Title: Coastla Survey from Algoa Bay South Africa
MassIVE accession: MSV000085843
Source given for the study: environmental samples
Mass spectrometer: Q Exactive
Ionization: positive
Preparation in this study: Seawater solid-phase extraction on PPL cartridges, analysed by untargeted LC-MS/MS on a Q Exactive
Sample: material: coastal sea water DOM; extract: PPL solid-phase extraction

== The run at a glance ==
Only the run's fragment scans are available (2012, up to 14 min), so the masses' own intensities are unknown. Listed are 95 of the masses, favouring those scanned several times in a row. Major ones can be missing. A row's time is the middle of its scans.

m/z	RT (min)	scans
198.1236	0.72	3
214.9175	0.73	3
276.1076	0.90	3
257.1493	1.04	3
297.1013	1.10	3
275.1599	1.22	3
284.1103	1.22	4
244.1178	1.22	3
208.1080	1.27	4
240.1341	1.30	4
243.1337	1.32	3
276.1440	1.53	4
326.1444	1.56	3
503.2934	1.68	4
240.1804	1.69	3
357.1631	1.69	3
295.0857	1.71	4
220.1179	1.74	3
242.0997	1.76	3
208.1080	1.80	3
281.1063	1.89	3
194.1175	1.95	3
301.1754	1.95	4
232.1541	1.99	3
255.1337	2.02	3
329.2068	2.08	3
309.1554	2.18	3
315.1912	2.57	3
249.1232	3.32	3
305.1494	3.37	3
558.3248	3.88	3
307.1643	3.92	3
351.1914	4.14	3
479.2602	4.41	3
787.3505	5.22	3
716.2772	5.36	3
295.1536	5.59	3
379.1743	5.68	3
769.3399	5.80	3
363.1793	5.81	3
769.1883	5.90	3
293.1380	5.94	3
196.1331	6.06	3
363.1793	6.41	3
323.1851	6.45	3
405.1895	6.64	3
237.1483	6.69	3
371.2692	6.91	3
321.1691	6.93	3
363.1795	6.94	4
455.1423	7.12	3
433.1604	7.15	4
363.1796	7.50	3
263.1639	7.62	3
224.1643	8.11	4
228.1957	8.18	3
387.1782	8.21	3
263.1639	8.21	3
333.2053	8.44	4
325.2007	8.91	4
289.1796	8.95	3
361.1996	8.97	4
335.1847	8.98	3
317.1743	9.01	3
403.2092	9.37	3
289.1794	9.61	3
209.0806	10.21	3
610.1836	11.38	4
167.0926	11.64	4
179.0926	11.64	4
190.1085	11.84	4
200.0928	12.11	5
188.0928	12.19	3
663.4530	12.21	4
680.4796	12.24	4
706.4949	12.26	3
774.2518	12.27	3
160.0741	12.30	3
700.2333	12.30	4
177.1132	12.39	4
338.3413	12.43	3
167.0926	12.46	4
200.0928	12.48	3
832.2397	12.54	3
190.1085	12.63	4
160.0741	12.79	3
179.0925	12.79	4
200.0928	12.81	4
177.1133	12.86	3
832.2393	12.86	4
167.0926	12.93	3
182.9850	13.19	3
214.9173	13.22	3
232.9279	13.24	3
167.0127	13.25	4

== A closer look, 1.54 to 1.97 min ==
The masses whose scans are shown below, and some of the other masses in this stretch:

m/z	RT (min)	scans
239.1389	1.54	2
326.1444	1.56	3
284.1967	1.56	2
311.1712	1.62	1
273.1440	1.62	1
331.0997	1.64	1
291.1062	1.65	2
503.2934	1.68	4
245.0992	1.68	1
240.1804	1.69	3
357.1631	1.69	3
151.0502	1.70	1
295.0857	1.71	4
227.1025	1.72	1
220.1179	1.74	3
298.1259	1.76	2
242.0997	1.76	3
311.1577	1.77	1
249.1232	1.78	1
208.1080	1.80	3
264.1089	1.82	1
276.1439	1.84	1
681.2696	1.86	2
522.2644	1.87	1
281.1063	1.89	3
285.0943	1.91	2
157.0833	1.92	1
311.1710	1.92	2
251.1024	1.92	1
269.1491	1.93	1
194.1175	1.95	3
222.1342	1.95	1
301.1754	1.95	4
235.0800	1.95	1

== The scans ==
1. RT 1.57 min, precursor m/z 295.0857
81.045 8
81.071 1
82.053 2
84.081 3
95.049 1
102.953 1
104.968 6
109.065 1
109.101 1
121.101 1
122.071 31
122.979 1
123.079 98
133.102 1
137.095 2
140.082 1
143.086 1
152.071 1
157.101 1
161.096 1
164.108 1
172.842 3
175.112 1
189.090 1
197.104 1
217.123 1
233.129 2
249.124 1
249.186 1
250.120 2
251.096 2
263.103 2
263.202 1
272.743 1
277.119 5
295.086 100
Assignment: Likely formula C12H14N4O3S ([M+H]+, ion C12H15N4O3S+).
Structure candidates for C12H14N4O3S [M+H]+, most likely first: Cc1ncc(Cn2c(C)c(CC(=O)O)sc2=O)c(N)n1 (in silico): 0.14 | Cc1ncc(C[n+]2csc(C(O)C(=O)[O-])c2C)c(N)n1 (in silico): 0.03 | other: 0.83
Annotated peaks: 295.086 = C12H15N4O3S+ precursor | 123.079 = C6H9N3+• | 122.071 = C6H8N3+ | 81.045 = C4H5N2+

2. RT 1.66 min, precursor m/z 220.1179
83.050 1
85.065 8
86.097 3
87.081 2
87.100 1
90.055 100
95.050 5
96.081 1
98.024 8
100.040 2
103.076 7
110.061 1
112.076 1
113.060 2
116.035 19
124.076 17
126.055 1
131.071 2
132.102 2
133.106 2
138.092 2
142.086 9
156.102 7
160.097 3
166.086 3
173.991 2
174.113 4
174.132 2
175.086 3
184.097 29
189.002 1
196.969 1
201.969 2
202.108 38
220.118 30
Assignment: Neutral formula C9H17NO5 ([M+H]+); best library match pantothenic acid, SMILES CC(C)(CO)C(O)C(=O)NCCC(=O)O.
Annotated peaks: 220.118 = C9H18NO5+ precursor | 202.108 = C9H16NO4+ | 184.097 = C9H14NO3+ | 174.113 = C8H16NO3+ | 166.086 = C9H12NO2+ | 160.097 = C7H14NO3+ | 156.102 = C8H14NO2+ | 142.086 = C7H12NO2+ | 131.071 = C6H11O3+ | 124.076 = C7H10NO+ | 116.035 = C4H6NO3+ | 113.060 = C6H9O2+ | 103.076 = C5H11O2+ | 100.040 = C4H6NO2+ | 98.024 = C4H4NO2+ | 95.050 = C6H7O+ | 90.055 = C3H8NO2+ | 87.081 = C5H11O+ | 86.097 = C5H12N+ | 85.065 = C5H9O+ | 83.050 = C5H7O+

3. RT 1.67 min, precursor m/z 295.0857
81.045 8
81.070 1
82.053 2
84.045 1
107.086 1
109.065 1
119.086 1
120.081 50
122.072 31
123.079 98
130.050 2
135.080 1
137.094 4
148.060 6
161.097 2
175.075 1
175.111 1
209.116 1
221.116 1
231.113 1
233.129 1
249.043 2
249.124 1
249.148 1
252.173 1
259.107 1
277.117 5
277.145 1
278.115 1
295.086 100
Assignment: Best ion formula, uncertain: C12H15N4O3S+.
Structure candidates for C12H14N4O3S [M+H]+, most likely first: Cc1ncc(Cn2c(C)c(CC(=O)O)sc2=O)c(N)n1 (in silico): 0.13 | other: 0.87
Annotated peaks: 295.086 = C12H15N4O3S+ precursor | 123.079 = C6H9N3+• | 122.072 = C6H8N3+ | 120.081 = C8H10N+ | 81.045 = C4H5N2+

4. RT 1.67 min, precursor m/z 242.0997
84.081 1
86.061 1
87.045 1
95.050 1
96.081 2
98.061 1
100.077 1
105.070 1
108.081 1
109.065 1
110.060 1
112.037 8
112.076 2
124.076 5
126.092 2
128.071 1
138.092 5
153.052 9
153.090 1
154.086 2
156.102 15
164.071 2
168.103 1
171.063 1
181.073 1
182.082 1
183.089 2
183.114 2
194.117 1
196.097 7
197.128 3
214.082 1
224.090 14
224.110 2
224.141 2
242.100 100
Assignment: Appears at about the same time as scan 2, and together they fit one molecule, C9H17NO5, as [M+H]+ there and [M+Na]+ here. [M+Na]+ of C9H17NO5, probably pantothenic acid, CC(C)(CO)C(O)C(=O)NCCC(=O)O.
Structure candidates for C9H17NO5 [M+Na]+, most likely first: pantothenic acid, CC(C)(CO)C(O)C(=O)NCCC(=O)O: 0.77 | other: 0.23
Annotated peaks: 242.100 = C9H17NNaO5+ precursor | 224.090 = C9H15NNaO4+ | 182.082 = C9H12NO3+ | 171.063 = C6H12NaO4+ | 168.103 = C9H14NO2+ | 164.071 = C9H10NO2+ | 156.102 = C8H14NO2+ | 154.086 = C8H12NO2+ | 153.052 = C6H10NaO3+ | 138.092 = C8H12NO+ | 128.071 = C6H10NO2+ | 126.092 = C7H12NO+ | 124.076 = C7H10NO+ | 112.076 = C6H10NO+ | 112.037 = C3H7NNaO2+ | 110.060 = C6H8NO+ | 109.065 = C7H9O+ | 108.081 = C7H10N+ | 105.070 = C8H9+ | 100.077 = C5H10NO+ | 98.061 = C5H8NO+ | 96.081 = C6H10N+ | 95.050 = C6H7O+ | 87.045 = C4H7O2+ | 86.061 = C4H8NO+ | 84.081 = C5H10N+

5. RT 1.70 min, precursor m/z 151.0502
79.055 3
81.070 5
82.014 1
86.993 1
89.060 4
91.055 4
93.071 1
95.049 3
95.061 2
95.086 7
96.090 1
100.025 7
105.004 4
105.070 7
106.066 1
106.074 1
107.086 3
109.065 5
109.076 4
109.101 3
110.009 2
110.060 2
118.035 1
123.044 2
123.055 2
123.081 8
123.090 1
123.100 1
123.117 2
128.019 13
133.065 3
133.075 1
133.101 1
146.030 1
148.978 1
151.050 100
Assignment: Neutral losses: CO to 123.055. Small ions: 123.055 C6H7N2O+, 123.044 C7H7O2+, 95.061 C5H7N2+, 95.049 C6H7O+, 79.055 C6H7+.

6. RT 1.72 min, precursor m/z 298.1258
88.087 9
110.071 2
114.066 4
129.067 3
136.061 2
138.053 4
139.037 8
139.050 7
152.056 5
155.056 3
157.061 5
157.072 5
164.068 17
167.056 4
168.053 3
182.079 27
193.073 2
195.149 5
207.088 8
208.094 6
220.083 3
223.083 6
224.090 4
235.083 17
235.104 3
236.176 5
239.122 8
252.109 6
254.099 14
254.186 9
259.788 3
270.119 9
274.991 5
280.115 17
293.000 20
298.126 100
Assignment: Small ions: 139.050 C6H7N2O2+, 129.067 C5H9N2O2+, 114.066 C4H8N3O+, 110.071 C5H8N3+, 88.087 C3H10N3+.

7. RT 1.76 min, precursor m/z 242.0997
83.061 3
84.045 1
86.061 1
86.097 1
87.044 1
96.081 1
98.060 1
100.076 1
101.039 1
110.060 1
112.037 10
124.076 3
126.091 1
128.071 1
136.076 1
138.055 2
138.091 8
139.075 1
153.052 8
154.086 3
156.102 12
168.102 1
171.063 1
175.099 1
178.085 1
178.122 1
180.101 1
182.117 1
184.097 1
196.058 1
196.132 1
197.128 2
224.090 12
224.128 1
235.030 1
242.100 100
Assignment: Comes out with scan 2, and the two masses fit one molecule, C9H17NO5, as [M+H]+ there and [M+Na]+ here. [M+Na]+ of C9H17NO5, probably pantothenic acid, CC(C)(CO)C(O)C(=O)NCCC(=O)O.
Structure candidates for C9H17NO5 [M+Na]+, most likely first: pantothenic acid, CC(C)(CO)C(O)C(=O)NCCC(=O)O: 0.77 | other: 0.23
Annotated peaks: 242.100 = C9H17NNaO5+ precursor | 224.090 = C9H15NNaO4+ | 196.058 = C7H11NNaO4+ | 184.097 = C9H14NO3+ | 178.085 = C8H13NNaO2+ | 171.063 = C6H12NaO4+ | 168.102 = C9H14NO2+ | 156.102 = C8H14NO2+ | 154.086 = C8H12NO2+ | 153.052 = C6H10NaO3+ | 139.075 = C8H11O2+ | 138.091 = C8H12NO+ | 138.055 = C7H8NO2+ | 136.076 = C8H10NO+ | 128.071 = C6H10NO2+ | 126.091 = C7H12NO+ | 124.076 = C7H10NO+ | 112.037 = C3H7NNaO2+ | 110.060 = C6H8NO+ | 101.039 = C8H5+ | 100.076 = C5H10NO+ | 98.060 = C5H8NO+ | 96.081 = C6H10N+ | 87.044 = C4H7O2+ | 86.097 = C5H12N+ | 86.061 = C4H8NO+ | 84.045 = C4H6NO+

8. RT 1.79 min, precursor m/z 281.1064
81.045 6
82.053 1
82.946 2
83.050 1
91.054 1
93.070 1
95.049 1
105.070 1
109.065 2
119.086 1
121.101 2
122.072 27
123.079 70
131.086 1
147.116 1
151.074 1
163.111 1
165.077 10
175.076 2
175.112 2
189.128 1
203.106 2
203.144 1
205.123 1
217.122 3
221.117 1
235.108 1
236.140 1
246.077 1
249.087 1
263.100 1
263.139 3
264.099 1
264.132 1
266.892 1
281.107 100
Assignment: Tentatively Cc1ncc(Cn2c(C)c(CCO)sc2=O)c(N)n1 (C12H16N4O2S, [M+H]+).
Structure candidates for C12H16N4O2S [M+H]+, most likely first: Cc1ncc(Cn2c(C)c(CCO)sc2=O)c(N)n1: 0.63 | other: 0.37
Annotated peaks: 281.107 = C12H17N4O2S+ precursor | 165.077 = C7H9N4O+ | 123.079 = C6H9N3+• | 122.072 = C6H8N3+ | 81.045 = C4H5N2+

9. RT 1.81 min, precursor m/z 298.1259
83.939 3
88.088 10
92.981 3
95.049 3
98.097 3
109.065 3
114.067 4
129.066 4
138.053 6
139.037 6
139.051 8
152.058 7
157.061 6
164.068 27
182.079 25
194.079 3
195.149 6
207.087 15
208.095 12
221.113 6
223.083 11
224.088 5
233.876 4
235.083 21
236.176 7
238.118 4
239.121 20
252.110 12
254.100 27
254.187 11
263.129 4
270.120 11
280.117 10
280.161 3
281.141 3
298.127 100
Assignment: Best ion formula, uncertain: C12H21NNaO6+. This ion alone may not settle the call.
Annotated peaks: 298.127 = C12H21NNaO6+ precursor | 280.117 = C12H19NNaO5+ | 254.100 = C10H17NNaO5+ | 208.095 = C9H15NNaO3+ | 207.087 = C8H15O6+ | 194.079 = C8H13NNaO3+ | 182.079 = C7H13NNaO3+ | 164.068 = C7H11NNaO2+ | 139.037 = C5H8NaO3+ | 138.053 = C5H9NNaO2+ | 109.065 = C7H9O+ | 98.097 = C6H12N+ | 95.049 = C6H7O+

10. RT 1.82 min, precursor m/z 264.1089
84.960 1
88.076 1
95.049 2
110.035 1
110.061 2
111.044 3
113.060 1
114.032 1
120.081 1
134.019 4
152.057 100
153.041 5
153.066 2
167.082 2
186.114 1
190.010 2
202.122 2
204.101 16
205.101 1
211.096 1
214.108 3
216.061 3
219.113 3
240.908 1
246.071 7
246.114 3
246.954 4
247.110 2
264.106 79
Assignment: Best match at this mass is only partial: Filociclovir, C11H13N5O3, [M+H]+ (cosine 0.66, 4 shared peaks).

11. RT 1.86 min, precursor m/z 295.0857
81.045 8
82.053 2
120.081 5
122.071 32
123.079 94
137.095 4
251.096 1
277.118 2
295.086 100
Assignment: Likely formula C12H14N4O3S ([M+H]+, ion C12H15N4O3S+).
Structure candidates for C12H14N4O3S [M+H]+, most likely first: Cc1ncc(Cn2c(C)c(CC(=O)O)sc2=O)c(N)n1 (in silico): 0.13 | other: 0.87
Annotated peaks: 295.086 = C12H15N4O3S+ precursor | 123.079 = C6H9N3+• | 122.071 = C6H8N3+ | 120.081 = C8H10N+ | 81.045 = C4H5N2+

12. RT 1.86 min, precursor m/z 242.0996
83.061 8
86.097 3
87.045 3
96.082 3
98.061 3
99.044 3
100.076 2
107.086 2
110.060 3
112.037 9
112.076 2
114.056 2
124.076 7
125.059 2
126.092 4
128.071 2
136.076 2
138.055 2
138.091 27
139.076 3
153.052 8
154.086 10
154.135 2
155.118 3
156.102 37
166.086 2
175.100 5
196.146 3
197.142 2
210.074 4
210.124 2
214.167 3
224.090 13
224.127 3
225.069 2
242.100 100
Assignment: This mass peaks at the same time as that of scan 2, and together they fit one molecule, C9H17NO5, as [M+H]+ there and [M+Na]+ here. [M+Na]+ of C9H17NO5, probably pantothenic acid, CC(C)(CO)C(O)C(=O)NCCC(=O)O. This scan alone may not settle the call.
Structure candidates for C9H17NO5 [M+Na]+, most likely first: pantothenic acid, CC(C)(CO)C(O)C(=O)NCCC(=O)O: 0.72 | other: 0.28
Annotated peaks: 242.100 = C9H17NNaO5+ precursor | 224.090 = C9H15NNaO4+ | 210.074 = C8H13NNaO4+ | 166.086 = C9H12NO2+ | 156.102 = C8H14NO2+ | 154.086 = C8H12NO2+ | 153.052 = C6H10NaO3+ | 139.076 = C8H11O2+ | 138.091 = C8H12NO+ | 138.055 = C7H8NO2+ | 136.076 = C8H10NO+ | 128.071 = C6H10NO2+ | 126.092 = C7H12NO+ | 125.059 = C7H9O2+ | 124.076 = C7H10NO+ | 114.056 = C5H8NO2+ | 112.076 = C6H10NO+ | 112.037 = C3H7NNaO2+ | 110.060 = C6H8NO+ | 107.086 = C8H11+ | 100.076 = C5H10NO+ | 99.044 = C5H7O2+ | 98.061 = C5H8NO+ | 96.082 = C6H10N+ | 87.045 = C4H7O2+ | 86.097 = C5H12N+

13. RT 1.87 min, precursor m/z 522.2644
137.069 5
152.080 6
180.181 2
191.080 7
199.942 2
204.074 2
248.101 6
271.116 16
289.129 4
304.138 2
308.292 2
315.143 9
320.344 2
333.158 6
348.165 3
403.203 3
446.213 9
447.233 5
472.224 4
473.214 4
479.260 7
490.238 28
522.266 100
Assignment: Neutral losses: HNCO to 479.260, C2H5NO2 to 447.233.

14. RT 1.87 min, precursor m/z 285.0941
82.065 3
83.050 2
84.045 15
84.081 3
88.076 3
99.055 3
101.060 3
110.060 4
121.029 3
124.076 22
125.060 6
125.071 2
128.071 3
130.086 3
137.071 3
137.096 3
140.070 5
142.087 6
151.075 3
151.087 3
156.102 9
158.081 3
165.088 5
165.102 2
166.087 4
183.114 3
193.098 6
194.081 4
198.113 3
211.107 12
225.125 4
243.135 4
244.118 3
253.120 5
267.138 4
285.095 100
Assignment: Candidate ion formulas, none certain: C9H13N6O5+ 0.22. Small ions: 165.102 C9H13N2O+, 151.087 C8H11N2O+, 130.086 C6H12NO2+, 128.071 C6H10NO2+, 125.071 C6H9N2O+, 125.060 C7H9O2+, 124.076 C7H10NO+, 110.060 C6H8NO+, 101.060 C5H9O2+, 99.055 C4H7N2O+, 88.076 C4H10NO+, 84.081 C5H10N+, 84.045 C4H6NO+, 83.050 C5H7O+, 82.065 C5H8N+.

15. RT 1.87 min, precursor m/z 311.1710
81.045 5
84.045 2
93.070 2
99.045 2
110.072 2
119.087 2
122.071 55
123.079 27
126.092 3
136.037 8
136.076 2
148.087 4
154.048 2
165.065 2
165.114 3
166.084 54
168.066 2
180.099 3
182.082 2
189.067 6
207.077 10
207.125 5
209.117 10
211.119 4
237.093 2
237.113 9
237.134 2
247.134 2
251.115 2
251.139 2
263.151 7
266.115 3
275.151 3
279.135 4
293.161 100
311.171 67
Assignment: Neutral losses: H2O to 293.161. Small ions: 122.071 C6H8N3+.

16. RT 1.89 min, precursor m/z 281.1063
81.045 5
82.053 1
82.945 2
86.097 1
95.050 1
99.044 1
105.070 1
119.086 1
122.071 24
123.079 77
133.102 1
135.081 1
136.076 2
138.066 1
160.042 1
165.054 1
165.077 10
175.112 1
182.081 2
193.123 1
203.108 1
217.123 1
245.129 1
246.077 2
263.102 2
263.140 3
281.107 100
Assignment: Tentatively Cc1ncc(Cn2c(C)c(CCO)sc2=O)c(N)n1 (C12H16N4O2S, [M+H]+).
Structure candidates for C12H16N4O2S [M+H]+, most likely first: Cc1ncc(Cn2c(C)c(CCO)sc2=O)c(N)n1: 0.65 | other: 0.35
Annotated peaks: 281.107 = C12H17N4O2S+ precursor | 165.077 = C7H9N4O+ | 123.079 = C6H9N3+• | 122.071 = C6H8N3+ | 81.045 = C4H5N2+

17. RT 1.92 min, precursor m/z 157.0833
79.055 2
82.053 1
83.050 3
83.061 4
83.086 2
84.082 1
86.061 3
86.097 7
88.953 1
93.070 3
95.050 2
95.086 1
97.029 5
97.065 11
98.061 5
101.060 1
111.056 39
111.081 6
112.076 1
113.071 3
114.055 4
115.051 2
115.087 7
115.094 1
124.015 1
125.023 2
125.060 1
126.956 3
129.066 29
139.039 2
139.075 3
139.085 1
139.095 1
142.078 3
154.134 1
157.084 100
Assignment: Small ions: 129.066 C5H9N2O2+, 115.087 C5H11N2O+, 114.055 C5H8NO2+, 113.071 C5H9N2O+, 111.056 C5H7N2O+, 98.061 C5H8NO+, 97.029 C5H5O2+, 86.061 C4H8NO+, 83.061 C4H7N2+, 83.050 C5H7O+.

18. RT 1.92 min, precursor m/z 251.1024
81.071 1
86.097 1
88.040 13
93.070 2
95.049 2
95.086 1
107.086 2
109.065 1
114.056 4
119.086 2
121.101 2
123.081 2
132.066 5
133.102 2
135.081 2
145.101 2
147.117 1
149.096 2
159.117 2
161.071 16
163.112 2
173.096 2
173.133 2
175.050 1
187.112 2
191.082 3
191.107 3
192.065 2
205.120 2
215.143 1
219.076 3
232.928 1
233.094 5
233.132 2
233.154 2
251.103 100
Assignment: Likely formula C12H14N2O4 ([M+H]+, ion C12H15N2O4+).
Structure candidates for C12H14N2O4 [M+H]+, most likely first: OCC(O)C(O)C(O)c1cnc2ccccc2n1: 0.20 | other: 0.80
Annotated peaks: 251.103 = C12H15N2O4+ precursor | 219.076 = C11H11N2O3+ | 192.065 = C10H10NO3+ | 191.082 = C10H11N2O2+ | 175.050 = C9H7N2O2+ | 163.112 = C11H15O+ | 161.071 = C9H9N2O+ | 149.096 = C10H13O+ | 147.117 = C11H15+ | 145.101 = C11H13+ | 135.081 = C9H11O+ | 133.102 = C10H13+ | 132.066 = C5H10NO3+ | 123.081 = C8H11O+ | 121.101 = C9H13+ | 119.086 = C9H11+ | 114.056 = C5H8NO2+ | 109.065 = C7H9O+ | 107.086 = C8H11+ | 95.086 = C7H11+ | 95.049 = C6H7O+ | 93.070 = C7H9+ | 88.040 = C3H6NO2+ | 81.071 = C6H9+

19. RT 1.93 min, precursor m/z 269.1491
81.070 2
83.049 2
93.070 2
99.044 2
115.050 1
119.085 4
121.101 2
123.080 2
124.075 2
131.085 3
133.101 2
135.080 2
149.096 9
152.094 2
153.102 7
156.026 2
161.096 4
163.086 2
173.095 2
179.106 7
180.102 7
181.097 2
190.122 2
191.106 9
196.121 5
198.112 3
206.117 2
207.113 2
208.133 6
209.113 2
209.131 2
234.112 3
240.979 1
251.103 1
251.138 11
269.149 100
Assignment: Best ion formula, uncertain: C13H21N2O4+. This scan alone may not settle the call.
Annotated peaks: 269.149 = C13H21N2O4+ precursor | 234.112 = C13H16NO3+ | 208.133 = C12H18NO2+ | 207.113 = C11H15N2O2+ | 206.117 = C12H16NO2+ | 198.112 = C10H16NO3+ | 196.121 = C10H16N2O2+• | 191.106 = C12H15O2+ | 181.097 = C9H13N2O2+ | 180.102 = C10H14NO2+ | 179.106 = C11H15O2+ | 163.086 = C9H11N2O+ | 161.096 = C11H13O+ | 153.102 = C8H13N2O+ | 152.094 = C8H12N2O+• | 149.096 = C10H13O+ | 135.080 = C9H11O+ | 133.101 = C10H13+ | 131.085 = C10H11+ | 124.075 = C7H10NO+ | 123.080 = C8H11O+ | 121.101 = C9H13+ | 119.085 = C9H11+ | 115.050 = C4H7N2O2+ | 99.044 = C5H7O2+ | 93.070 = C7H9+ | 83.049 = C5H7O+ | 81.070 = C6H9+

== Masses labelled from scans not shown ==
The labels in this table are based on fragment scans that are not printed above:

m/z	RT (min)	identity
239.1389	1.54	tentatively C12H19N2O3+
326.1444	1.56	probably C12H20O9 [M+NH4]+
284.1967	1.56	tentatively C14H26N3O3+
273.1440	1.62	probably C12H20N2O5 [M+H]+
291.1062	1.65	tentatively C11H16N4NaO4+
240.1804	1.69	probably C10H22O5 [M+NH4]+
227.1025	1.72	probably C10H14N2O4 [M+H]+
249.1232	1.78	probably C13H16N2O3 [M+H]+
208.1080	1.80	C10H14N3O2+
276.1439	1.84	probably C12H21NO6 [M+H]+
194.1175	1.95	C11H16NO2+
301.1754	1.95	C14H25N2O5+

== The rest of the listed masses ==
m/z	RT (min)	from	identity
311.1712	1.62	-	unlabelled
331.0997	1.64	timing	probably [M+Na]+ of the molecule that gives 326.1444 (C12H20O9)
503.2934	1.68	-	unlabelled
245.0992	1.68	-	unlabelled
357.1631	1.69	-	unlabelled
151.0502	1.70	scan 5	unlabelled
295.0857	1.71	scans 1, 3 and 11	probably C12H14N4O3S [M+H]+
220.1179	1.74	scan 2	putatively pantothenic acid, C9H17NO5 [M+H]+
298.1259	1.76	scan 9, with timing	probably [M+Na]+ of the molecule that gives 276.1439 (C12H21NO6)
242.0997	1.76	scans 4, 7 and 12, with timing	probably [M+Na]+ of the molecule that gives 220.1179 (putatively pantothenic acid)
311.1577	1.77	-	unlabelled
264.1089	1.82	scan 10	unlabelled
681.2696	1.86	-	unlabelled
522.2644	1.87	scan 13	unlabelled
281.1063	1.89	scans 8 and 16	tentatively Cc1ncc(Cn2c(C)c(CCO)sc2=O)c(N)n1, C12H16N4O2S [M+H]+
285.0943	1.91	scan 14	unlabelled
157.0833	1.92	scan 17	unlabelled
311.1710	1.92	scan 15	unlabelled
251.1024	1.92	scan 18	probably C12H14N2O4 [M+H]+
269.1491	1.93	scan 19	tentatively C13H21N2O4+
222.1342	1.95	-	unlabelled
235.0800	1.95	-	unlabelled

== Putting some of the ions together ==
- At 1.56 min, 2 masses probably come from one molecule, C12H20O9: 326.1444 [M+NH4]+ and 331.0997 [M+Na]+.
- At 1.74 min, 2 masses probably come from one molecule, putatively pantothenic acid (C9H17NO5): 220.1179 [M+H]+ and 242.0997 [M+Na]+.
- At 1.84 min, 2 masses probably come from one molecule, C12H21NO6: 276.1439 [M+H]+ and 298.1259 [M+Na]+.